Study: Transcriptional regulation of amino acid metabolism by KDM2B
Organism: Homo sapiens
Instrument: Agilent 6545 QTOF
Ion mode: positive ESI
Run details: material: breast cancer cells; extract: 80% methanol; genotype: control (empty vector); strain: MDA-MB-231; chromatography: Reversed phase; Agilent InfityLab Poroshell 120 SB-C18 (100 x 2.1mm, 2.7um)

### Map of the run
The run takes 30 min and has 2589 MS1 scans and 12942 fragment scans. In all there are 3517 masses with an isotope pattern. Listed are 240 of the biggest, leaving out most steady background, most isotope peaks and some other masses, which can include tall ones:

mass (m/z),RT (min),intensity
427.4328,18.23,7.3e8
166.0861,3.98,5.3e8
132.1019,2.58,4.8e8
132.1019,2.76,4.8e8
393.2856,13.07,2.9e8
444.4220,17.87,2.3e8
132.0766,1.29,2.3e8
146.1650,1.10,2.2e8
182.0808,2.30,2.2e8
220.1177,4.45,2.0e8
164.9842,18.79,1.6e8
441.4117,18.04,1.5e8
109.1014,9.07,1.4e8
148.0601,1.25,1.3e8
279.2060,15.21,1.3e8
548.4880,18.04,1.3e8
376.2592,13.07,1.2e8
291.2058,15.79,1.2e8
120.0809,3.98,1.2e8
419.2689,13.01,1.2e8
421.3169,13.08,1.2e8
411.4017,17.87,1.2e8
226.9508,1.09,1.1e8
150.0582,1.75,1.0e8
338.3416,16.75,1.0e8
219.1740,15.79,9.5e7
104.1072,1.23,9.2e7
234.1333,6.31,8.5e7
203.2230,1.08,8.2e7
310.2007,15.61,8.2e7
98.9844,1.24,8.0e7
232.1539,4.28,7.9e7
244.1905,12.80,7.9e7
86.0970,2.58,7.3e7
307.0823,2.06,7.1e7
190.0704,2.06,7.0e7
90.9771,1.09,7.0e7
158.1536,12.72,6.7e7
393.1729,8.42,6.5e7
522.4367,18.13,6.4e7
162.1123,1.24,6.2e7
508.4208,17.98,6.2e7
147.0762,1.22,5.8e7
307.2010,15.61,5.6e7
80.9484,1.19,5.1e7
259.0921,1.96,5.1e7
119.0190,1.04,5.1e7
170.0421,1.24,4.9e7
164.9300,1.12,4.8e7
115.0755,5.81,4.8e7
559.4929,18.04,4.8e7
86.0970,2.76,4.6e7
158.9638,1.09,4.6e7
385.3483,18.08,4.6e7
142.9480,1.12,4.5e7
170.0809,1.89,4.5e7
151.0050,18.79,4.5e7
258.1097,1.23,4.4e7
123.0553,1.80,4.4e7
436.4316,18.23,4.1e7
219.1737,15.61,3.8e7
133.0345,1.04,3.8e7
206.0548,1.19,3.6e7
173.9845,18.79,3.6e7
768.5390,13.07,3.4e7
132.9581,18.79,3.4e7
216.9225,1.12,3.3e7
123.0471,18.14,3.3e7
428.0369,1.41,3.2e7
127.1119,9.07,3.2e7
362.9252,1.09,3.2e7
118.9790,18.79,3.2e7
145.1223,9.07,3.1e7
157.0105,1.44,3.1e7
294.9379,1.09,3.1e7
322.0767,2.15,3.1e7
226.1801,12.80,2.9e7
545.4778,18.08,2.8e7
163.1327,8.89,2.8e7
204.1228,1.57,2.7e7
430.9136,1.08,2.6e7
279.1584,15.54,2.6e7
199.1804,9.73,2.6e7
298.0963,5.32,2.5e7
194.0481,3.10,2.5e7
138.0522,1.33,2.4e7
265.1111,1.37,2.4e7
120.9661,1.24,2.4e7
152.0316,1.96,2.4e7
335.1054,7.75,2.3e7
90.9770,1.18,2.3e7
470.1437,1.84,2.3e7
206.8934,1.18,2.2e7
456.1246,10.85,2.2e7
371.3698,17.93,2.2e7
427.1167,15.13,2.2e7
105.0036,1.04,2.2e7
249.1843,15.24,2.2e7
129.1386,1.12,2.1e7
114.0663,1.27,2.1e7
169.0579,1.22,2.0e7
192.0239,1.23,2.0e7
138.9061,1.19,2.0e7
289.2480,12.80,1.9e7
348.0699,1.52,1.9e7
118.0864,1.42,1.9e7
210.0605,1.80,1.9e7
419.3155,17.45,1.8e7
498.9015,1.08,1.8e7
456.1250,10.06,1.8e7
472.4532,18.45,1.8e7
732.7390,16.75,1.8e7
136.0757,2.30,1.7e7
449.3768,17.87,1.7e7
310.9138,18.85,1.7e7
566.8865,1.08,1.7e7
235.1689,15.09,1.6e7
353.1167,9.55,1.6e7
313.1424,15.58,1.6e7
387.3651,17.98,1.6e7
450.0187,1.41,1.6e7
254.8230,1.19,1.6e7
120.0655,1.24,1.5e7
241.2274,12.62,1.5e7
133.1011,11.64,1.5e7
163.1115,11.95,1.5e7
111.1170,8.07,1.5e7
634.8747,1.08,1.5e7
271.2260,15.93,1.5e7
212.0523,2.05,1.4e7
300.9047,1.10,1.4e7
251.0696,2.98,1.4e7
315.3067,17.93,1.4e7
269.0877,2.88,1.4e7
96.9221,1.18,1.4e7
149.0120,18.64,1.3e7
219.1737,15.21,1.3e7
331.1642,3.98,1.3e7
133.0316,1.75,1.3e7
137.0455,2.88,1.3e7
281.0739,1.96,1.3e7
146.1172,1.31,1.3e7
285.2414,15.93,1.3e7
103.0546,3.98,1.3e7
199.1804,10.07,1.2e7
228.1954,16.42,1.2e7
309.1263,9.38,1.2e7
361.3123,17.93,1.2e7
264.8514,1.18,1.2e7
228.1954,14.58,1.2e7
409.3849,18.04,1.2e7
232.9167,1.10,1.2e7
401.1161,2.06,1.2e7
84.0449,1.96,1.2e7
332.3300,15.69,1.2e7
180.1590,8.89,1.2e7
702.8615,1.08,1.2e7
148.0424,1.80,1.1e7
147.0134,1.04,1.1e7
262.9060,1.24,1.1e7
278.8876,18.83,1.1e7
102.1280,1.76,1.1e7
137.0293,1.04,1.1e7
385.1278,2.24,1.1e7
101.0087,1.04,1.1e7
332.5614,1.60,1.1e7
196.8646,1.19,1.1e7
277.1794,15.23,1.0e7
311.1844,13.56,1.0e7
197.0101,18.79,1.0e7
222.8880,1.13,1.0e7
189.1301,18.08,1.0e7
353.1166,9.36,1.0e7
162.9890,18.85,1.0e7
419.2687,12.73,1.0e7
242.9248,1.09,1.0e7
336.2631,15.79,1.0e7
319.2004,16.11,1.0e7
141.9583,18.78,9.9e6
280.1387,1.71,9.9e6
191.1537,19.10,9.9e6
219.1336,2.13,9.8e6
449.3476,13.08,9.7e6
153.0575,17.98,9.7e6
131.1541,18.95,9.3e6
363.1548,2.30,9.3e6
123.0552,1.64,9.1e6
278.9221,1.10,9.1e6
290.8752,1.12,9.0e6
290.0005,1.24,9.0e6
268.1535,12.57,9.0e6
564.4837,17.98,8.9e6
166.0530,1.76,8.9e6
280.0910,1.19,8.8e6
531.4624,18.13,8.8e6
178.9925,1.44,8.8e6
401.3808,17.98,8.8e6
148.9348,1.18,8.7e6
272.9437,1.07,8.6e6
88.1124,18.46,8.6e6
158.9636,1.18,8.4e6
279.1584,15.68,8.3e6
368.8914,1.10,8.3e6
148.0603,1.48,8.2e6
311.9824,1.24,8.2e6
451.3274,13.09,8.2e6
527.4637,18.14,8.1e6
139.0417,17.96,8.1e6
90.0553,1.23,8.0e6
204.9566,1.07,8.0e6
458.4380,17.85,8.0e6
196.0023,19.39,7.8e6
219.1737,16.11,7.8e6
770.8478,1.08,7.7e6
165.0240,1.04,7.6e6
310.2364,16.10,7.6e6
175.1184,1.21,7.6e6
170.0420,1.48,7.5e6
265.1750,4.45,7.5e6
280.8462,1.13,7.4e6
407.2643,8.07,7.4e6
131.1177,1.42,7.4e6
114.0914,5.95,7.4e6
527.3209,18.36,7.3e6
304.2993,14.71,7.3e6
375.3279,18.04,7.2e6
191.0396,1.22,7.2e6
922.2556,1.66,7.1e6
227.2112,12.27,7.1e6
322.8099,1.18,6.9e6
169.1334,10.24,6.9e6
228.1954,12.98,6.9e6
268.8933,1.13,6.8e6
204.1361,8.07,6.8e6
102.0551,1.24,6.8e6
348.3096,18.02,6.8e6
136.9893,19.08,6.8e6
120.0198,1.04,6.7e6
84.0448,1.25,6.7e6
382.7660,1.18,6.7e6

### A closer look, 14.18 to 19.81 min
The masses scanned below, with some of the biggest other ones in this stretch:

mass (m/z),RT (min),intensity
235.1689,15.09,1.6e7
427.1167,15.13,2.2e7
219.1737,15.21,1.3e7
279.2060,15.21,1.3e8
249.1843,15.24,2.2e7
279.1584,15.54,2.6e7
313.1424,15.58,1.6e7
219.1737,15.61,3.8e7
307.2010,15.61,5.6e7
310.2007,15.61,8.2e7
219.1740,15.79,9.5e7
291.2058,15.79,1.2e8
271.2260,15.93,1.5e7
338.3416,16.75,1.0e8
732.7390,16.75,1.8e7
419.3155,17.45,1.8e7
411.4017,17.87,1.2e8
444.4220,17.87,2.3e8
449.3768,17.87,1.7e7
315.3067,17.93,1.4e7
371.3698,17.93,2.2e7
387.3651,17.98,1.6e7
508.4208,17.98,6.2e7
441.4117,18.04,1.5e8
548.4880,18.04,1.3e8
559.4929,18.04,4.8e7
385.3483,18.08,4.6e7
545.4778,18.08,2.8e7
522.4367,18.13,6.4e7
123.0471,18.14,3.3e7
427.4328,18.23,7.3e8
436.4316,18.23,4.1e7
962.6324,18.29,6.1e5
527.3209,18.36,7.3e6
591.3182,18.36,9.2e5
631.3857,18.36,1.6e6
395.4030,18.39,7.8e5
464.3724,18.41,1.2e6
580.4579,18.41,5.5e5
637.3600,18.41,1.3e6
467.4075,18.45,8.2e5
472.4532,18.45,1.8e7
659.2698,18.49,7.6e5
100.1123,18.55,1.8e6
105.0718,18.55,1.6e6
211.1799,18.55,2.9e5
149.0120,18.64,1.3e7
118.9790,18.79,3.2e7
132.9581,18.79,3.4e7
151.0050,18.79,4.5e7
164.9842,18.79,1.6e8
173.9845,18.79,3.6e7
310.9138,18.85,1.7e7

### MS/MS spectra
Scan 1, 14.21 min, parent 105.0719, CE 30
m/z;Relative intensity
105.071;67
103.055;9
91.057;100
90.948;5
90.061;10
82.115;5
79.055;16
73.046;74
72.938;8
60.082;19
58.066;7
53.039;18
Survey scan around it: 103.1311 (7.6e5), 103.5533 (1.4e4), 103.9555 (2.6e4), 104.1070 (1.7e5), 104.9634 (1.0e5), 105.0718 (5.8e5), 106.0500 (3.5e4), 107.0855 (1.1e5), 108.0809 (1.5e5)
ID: Losses from the precursor: CH4O to 73.046. Fragments with one fitting formula: 103.055 C8H7+, 79.055 C6H7+. Formula: undetermined. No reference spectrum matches.

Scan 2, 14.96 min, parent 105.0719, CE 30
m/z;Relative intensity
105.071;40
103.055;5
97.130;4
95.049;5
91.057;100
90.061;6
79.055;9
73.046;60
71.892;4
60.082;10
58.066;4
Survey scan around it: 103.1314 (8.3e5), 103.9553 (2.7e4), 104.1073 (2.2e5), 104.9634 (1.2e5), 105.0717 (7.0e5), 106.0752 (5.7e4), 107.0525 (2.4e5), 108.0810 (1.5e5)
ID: Losses from the precursor: CH4O to 73.046. Fragments with one fitting formula: 79.055 C6H7+. Formula: undetermined. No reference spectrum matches.

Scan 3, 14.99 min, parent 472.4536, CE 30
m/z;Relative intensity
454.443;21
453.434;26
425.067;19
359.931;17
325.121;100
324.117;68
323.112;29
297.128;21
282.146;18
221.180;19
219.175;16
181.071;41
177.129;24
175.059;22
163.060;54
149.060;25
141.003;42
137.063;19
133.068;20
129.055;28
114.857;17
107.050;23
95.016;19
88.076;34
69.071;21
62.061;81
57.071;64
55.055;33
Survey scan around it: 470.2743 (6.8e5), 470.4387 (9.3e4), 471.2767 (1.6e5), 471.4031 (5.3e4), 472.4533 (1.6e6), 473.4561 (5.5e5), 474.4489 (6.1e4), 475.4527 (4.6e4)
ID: Fragments with one fitting formula: 129.055 C6H9O3+, 88.076 C4H10NO+. Formula: undetermined. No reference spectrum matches.

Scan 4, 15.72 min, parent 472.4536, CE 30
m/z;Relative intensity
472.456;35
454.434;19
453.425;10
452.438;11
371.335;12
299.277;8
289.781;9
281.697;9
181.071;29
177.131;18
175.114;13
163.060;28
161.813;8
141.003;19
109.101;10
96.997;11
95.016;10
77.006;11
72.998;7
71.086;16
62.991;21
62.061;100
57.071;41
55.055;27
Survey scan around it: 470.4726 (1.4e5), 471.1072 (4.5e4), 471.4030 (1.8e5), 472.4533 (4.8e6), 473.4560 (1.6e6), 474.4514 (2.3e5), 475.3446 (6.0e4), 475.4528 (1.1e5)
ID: Fragments with one fitting formula: 109.101 C8H13+, 71.086 C5H11+. Formula: undetermined. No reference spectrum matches.

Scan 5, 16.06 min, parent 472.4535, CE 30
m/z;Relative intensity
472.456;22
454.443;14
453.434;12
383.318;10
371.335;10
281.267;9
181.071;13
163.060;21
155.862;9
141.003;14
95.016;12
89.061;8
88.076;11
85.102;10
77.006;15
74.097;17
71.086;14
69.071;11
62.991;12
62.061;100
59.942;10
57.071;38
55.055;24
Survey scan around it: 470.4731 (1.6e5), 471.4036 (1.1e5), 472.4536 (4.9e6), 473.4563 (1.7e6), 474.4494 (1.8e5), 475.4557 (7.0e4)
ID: Fragments with one fitting formula: 89.061 C4H9O2+, 88.076 C4H10NO+, 85.102 C6H13+, 74.097 C4H12N+, 71.086 C5H11+. Formula: undetermined. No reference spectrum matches.

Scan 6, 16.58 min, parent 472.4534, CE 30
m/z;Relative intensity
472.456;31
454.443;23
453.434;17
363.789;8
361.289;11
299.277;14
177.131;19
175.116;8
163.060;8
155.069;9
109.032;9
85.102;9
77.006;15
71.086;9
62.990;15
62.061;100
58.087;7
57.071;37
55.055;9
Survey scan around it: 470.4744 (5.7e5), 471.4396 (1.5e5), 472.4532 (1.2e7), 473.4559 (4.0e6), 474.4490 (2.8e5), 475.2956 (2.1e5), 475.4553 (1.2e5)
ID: Fragments with one fitting formula: 85.102 C6H13+, 71.086 C5H11+. Formula: undetermined. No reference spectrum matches.

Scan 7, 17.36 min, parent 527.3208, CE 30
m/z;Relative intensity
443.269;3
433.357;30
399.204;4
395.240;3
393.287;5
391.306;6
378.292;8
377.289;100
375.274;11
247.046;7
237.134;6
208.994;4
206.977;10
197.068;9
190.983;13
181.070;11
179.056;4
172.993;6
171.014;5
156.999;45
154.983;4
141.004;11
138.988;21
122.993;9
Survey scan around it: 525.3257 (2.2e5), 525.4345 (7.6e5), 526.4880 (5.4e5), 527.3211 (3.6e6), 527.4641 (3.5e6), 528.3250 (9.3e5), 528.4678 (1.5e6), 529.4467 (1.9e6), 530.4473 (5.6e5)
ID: Tentative formulas, best first: C23H52N4O3PS2+ 0.17. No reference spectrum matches.

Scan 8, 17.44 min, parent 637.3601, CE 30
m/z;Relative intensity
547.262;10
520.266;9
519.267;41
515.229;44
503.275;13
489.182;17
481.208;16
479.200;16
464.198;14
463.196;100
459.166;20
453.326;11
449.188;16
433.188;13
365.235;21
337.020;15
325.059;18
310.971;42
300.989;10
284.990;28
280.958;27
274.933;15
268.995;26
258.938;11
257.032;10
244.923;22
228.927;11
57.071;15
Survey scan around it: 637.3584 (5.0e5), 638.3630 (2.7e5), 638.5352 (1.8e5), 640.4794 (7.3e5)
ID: Formula: undetermined. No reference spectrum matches.

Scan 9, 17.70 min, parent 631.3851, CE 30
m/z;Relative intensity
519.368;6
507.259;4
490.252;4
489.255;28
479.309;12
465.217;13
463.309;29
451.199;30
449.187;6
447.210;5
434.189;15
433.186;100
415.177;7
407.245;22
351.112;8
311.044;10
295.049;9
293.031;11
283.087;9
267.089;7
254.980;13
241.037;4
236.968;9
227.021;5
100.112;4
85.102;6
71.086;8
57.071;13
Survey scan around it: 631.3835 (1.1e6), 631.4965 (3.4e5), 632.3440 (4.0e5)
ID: Fragments with one fitting formula: 85.102 C6H13+, 71.086 C5H11+. Formula: undetermined. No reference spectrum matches.

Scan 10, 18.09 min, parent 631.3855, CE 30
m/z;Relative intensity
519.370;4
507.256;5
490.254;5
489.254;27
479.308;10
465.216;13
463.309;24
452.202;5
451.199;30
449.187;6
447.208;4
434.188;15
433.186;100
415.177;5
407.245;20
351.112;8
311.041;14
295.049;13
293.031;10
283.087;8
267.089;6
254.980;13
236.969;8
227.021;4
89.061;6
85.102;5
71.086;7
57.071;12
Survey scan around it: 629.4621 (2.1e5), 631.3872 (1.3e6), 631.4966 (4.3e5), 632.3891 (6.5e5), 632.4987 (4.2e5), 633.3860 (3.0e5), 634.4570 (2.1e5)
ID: Fragments with one fitting formula: 89.061 C4H9O2+, 85.102 C6H13+, 71.086 C5H11+. Formula: undetermined. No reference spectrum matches.

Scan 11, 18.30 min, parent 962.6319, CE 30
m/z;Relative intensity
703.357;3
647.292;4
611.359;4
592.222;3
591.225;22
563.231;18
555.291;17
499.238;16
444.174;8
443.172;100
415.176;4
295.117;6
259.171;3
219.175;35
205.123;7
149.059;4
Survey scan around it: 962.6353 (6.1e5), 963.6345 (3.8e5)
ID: [M+NH4]+ of C57H84O11; best candidate, uncertain: CC(C)(C)c1cc(CCC(=O)OCC(COC=O)(COC(=O)CCc2cc(C(C)(C)C)c(O)c(C(C)(C)C)c2)COC(=O)CCc2cc(C(C)(C)C)c(O)c(C(C)(C)C)c2)cc(C(C)(C)C)c1O. Confidence 0.58.
Peaks: m/z 205.123 C13H17O2+; m/z 219.175 C15H23O+; m/z 443.172 C24H27O8+; m/z 499.238 C31H33NO5+•; m/z 563.231 C32H35O9+
Ranked candidates for C57H84O11 [M+NH4]+: CC(C)(C)c1cc(CCC(=O)OCC(COC=O)(COC(=O)CCc2cc(C(C)(C)C)c(O)c(C(C)(C)C)c2)COC(=O)CCc2cc(C(C)(C)C)c(O)c(C(C)(C)C)c2)cc(C(C)(C)C)c1O 0.58; other 0.42

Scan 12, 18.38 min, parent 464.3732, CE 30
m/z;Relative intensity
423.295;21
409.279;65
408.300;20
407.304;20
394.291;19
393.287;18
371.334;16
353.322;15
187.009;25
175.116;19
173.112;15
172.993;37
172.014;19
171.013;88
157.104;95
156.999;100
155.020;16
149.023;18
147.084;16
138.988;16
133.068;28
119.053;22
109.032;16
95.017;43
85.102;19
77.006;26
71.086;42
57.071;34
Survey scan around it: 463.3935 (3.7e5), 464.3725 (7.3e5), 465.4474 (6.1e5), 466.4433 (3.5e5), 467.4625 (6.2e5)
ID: Ion formula probably C28H50NO4+. This scan alone may not settle the call. Much of the strong signal is not assigned to this ion.

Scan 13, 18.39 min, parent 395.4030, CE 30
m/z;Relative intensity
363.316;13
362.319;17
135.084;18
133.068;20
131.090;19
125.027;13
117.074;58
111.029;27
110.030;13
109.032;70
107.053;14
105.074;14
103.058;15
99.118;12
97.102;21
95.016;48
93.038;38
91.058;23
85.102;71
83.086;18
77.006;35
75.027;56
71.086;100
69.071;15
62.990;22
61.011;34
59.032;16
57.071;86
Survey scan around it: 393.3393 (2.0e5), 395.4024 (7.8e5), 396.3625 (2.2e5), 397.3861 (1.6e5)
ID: Fragments with one fitting formula: 99.118 C7H15+, 97.102 C7H13+, 85.102 C6H13+, 83.086 C6H11+. Formula: undetermined. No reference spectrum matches.

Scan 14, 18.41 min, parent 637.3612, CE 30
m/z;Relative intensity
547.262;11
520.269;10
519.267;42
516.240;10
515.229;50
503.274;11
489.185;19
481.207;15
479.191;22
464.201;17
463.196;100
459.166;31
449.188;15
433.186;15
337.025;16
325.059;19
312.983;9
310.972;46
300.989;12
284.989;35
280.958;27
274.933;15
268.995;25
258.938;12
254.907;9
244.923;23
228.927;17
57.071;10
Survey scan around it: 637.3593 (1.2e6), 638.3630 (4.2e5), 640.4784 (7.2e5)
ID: Formula: undetermined. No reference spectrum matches.

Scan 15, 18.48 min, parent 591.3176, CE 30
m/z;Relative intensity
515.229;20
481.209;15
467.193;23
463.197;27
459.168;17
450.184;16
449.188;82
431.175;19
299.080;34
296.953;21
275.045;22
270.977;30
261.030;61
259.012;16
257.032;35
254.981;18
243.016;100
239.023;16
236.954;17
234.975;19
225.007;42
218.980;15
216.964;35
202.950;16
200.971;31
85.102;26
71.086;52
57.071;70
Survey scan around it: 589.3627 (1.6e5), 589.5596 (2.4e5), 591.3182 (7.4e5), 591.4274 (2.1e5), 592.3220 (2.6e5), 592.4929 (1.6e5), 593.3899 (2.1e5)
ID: Fragments with one fitting formula: 85.102 C6H13+. Formula: undetermined. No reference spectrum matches.

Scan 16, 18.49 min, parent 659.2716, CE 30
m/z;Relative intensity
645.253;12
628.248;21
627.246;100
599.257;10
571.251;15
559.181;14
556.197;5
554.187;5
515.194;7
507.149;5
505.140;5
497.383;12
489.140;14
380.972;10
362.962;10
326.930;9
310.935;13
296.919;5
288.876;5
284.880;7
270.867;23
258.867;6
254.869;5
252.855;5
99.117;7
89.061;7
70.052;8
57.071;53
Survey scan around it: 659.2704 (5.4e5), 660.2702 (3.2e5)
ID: Fragments with one fitting formula: 99.117 C7H15+, 89.061 C4H9O2+. Formula: undetermined. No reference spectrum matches.

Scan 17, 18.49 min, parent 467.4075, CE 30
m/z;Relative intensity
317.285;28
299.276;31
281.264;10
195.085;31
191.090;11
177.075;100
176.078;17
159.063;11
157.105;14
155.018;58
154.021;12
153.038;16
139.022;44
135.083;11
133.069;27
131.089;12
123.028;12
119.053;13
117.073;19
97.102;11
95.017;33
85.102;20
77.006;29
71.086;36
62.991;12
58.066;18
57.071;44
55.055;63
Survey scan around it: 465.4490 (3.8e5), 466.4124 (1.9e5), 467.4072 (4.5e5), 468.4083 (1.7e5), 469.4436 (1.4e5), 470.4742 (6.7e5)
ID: Fragments with one fitting formula: 97.102 C7H13+, 85.102 C6H13+, 71.086 C5H11+. Formula: undetermined. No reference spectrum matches.

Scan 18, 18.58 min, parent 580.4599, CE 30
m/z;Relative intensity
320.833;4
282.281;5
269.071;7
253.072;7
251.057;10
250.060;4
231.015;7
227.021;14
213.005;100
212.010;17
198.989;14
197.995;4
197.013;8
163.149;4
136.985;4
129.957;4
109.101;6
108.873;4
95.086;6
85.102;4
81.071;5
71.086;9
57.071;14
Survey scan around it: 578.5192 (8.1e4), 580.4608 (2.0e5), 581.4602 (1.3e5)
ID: Fragments with one fitting formula: 109.101 C8H13+, 95.086 C7H11+, 71.086 C5H11+. Formula: undetermined. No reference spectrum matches.

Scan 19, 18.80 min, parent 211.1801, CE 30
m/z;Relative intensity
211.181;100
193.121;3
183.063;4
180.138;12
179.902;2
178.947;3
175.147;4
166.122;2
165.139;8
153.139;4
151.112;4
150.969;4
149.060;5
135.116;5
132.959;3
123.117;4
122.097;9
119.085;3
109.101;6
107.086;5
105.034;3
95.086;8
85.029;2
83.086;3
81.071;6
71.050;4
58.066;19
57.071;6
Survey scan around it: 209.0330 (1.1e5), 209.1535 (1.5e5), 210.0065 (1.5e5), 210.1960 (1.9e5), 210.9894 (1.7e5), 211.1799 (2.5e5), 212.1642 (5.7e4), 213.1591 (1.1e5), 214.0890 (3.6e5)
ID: Ion formula probably C12H23N2O+. The call may need more than this one scan. Confidence 0.73.
Peaks: m/z 57.071 C4H9+ (C8H14N2O lost); m/z 58.066 C3H8N+ (C9H15NO lost); m/z 71.050 C4H7O+ (C8H16N2 lost); m/z 81.071 C6H9+ (C6H14N2O lost); m/z 83.086 C6H11+ (C6H12N2O lost); m/z 95.086 C7H11+ (C5H12N2O lost); m/z 105.034 C7H5O+; m/z 107.086 C8H11+ (C4H12N2O lost); m/z 109.101 C8H13+ (C4H10N2O lost); m/z 119.085 C9H11+; m/z 122.097 C8H12N+ (C4H11NO lost); m/z 123.117 C9H15+ (C3H8N2O lost); m/z 151.112 C10H15O+ (C2H8N2 lost); m/z 153.139 C9H17N2+ (C3H6O lost); m/z 165.139 C10H17N2+ (C2H6O lost); m/z 211.181 C12H23N2O+ precursor

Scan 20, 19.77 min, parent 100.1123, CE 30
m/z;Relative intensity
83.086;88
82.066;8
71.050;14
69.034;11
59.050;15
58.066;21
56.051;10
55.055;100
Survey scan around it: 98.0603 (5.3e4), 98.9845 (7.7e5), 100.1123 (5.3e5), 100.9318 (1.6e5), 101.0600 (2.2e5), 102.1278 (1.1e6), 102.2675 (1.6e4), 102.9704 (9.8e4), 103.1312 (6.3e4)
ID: Ion C6H14N+, likely [M+H]+ of C6H13N; structure open. Confidence 0.88. Class: Organonitrogen compounds.
Peaks: m/z 55.055 C4H7+ (C2H7N lost); m/z 56.051 C3H6N+ (C3H8 lost); m/z 58.066 C3H8N+ (C3H6 lost); m/z 83.086 C6H11+ (NH3 lost)
Ranked candidates for C6H13N [M+H]+: Cyclohexylamine, NC1CCCCC1 0.35; other 0.65

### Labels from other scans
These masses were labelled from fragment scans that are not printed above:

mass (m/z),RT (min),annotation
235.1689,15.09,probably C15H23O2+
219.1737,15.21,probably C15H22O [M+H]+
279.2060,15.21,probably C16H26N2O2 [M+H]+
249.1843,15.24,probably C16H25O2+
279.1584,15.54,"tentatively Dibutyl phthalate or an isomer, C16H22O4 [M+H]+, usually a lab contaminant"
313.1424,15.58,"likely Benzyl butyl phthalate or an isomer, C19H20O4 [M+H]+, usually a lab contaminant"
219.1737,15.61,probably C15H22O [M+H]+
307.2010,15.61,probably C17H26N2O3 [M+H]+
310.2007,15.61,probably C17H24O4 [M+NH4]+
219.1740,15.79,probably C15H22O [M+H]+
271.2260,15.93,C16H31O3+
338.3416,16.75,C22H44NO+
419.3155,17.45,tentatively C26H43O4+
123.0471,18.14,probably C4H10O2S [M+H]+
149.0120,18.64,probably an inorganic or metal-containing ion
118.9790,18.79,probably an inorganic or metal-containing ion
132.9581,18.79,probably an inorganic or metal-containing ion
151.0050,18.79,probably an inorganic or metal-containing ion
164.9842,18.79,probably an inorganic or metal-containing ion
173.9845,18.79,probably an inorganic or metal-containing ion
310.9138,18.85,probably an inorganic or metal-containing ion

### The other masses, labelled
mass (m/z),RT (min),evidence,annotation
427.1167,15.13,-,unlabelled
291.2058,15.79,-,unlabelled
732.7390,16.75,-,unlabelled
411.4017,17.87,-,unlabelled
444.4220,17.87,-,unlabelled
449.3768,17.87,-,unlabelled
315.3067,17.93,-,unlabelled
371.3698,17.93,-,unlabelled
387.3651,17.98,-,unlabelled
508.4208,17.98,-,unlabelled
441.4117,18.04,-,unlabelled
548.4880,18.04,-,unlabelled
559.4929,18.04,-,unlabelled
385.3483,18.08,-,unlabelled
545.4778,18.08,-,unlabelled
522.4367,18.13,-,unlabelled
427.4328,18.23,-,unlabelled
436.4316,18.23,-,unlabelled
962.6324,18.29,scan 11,"tentatively CC(C)(C)c1cc(CCC(=O)OCC(COC=O)(COC(=O)CCc2cc(C(C)(C)C)c(O)c(C(C)(C)C)c2)COC(=O)CCc2cc(C(C)(C)C)c(O)c(C(C)(C)C)c2)cc(C(C)(C)C)c1O, C57H84O11 [M+NH4]+, usually a lab contaminant"
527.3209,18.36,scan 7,unlabelled
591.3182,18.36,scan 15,unlabelled
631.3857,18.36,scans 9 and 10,unlabelled
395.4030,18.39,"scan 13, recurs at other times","unlabelled (perhaps background, or a peak's tail)"
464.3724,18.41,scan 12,tentatively C28H50NO4+ (the spectrum may be mixed)
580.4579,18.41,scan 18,unlabelled
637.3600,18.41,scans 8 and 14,unlabelled
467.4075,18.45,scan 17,unlabelled
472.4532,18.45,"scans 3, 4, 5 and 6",unlabelled
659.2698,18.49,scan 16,unlabelled
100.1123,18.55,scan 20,probably C6H13N [M+H]+
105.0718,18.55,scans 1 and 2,unlabelled
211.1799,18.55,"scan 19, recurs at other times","tentatively C12H23N2O+ (perhaps background, or a peak's tail)"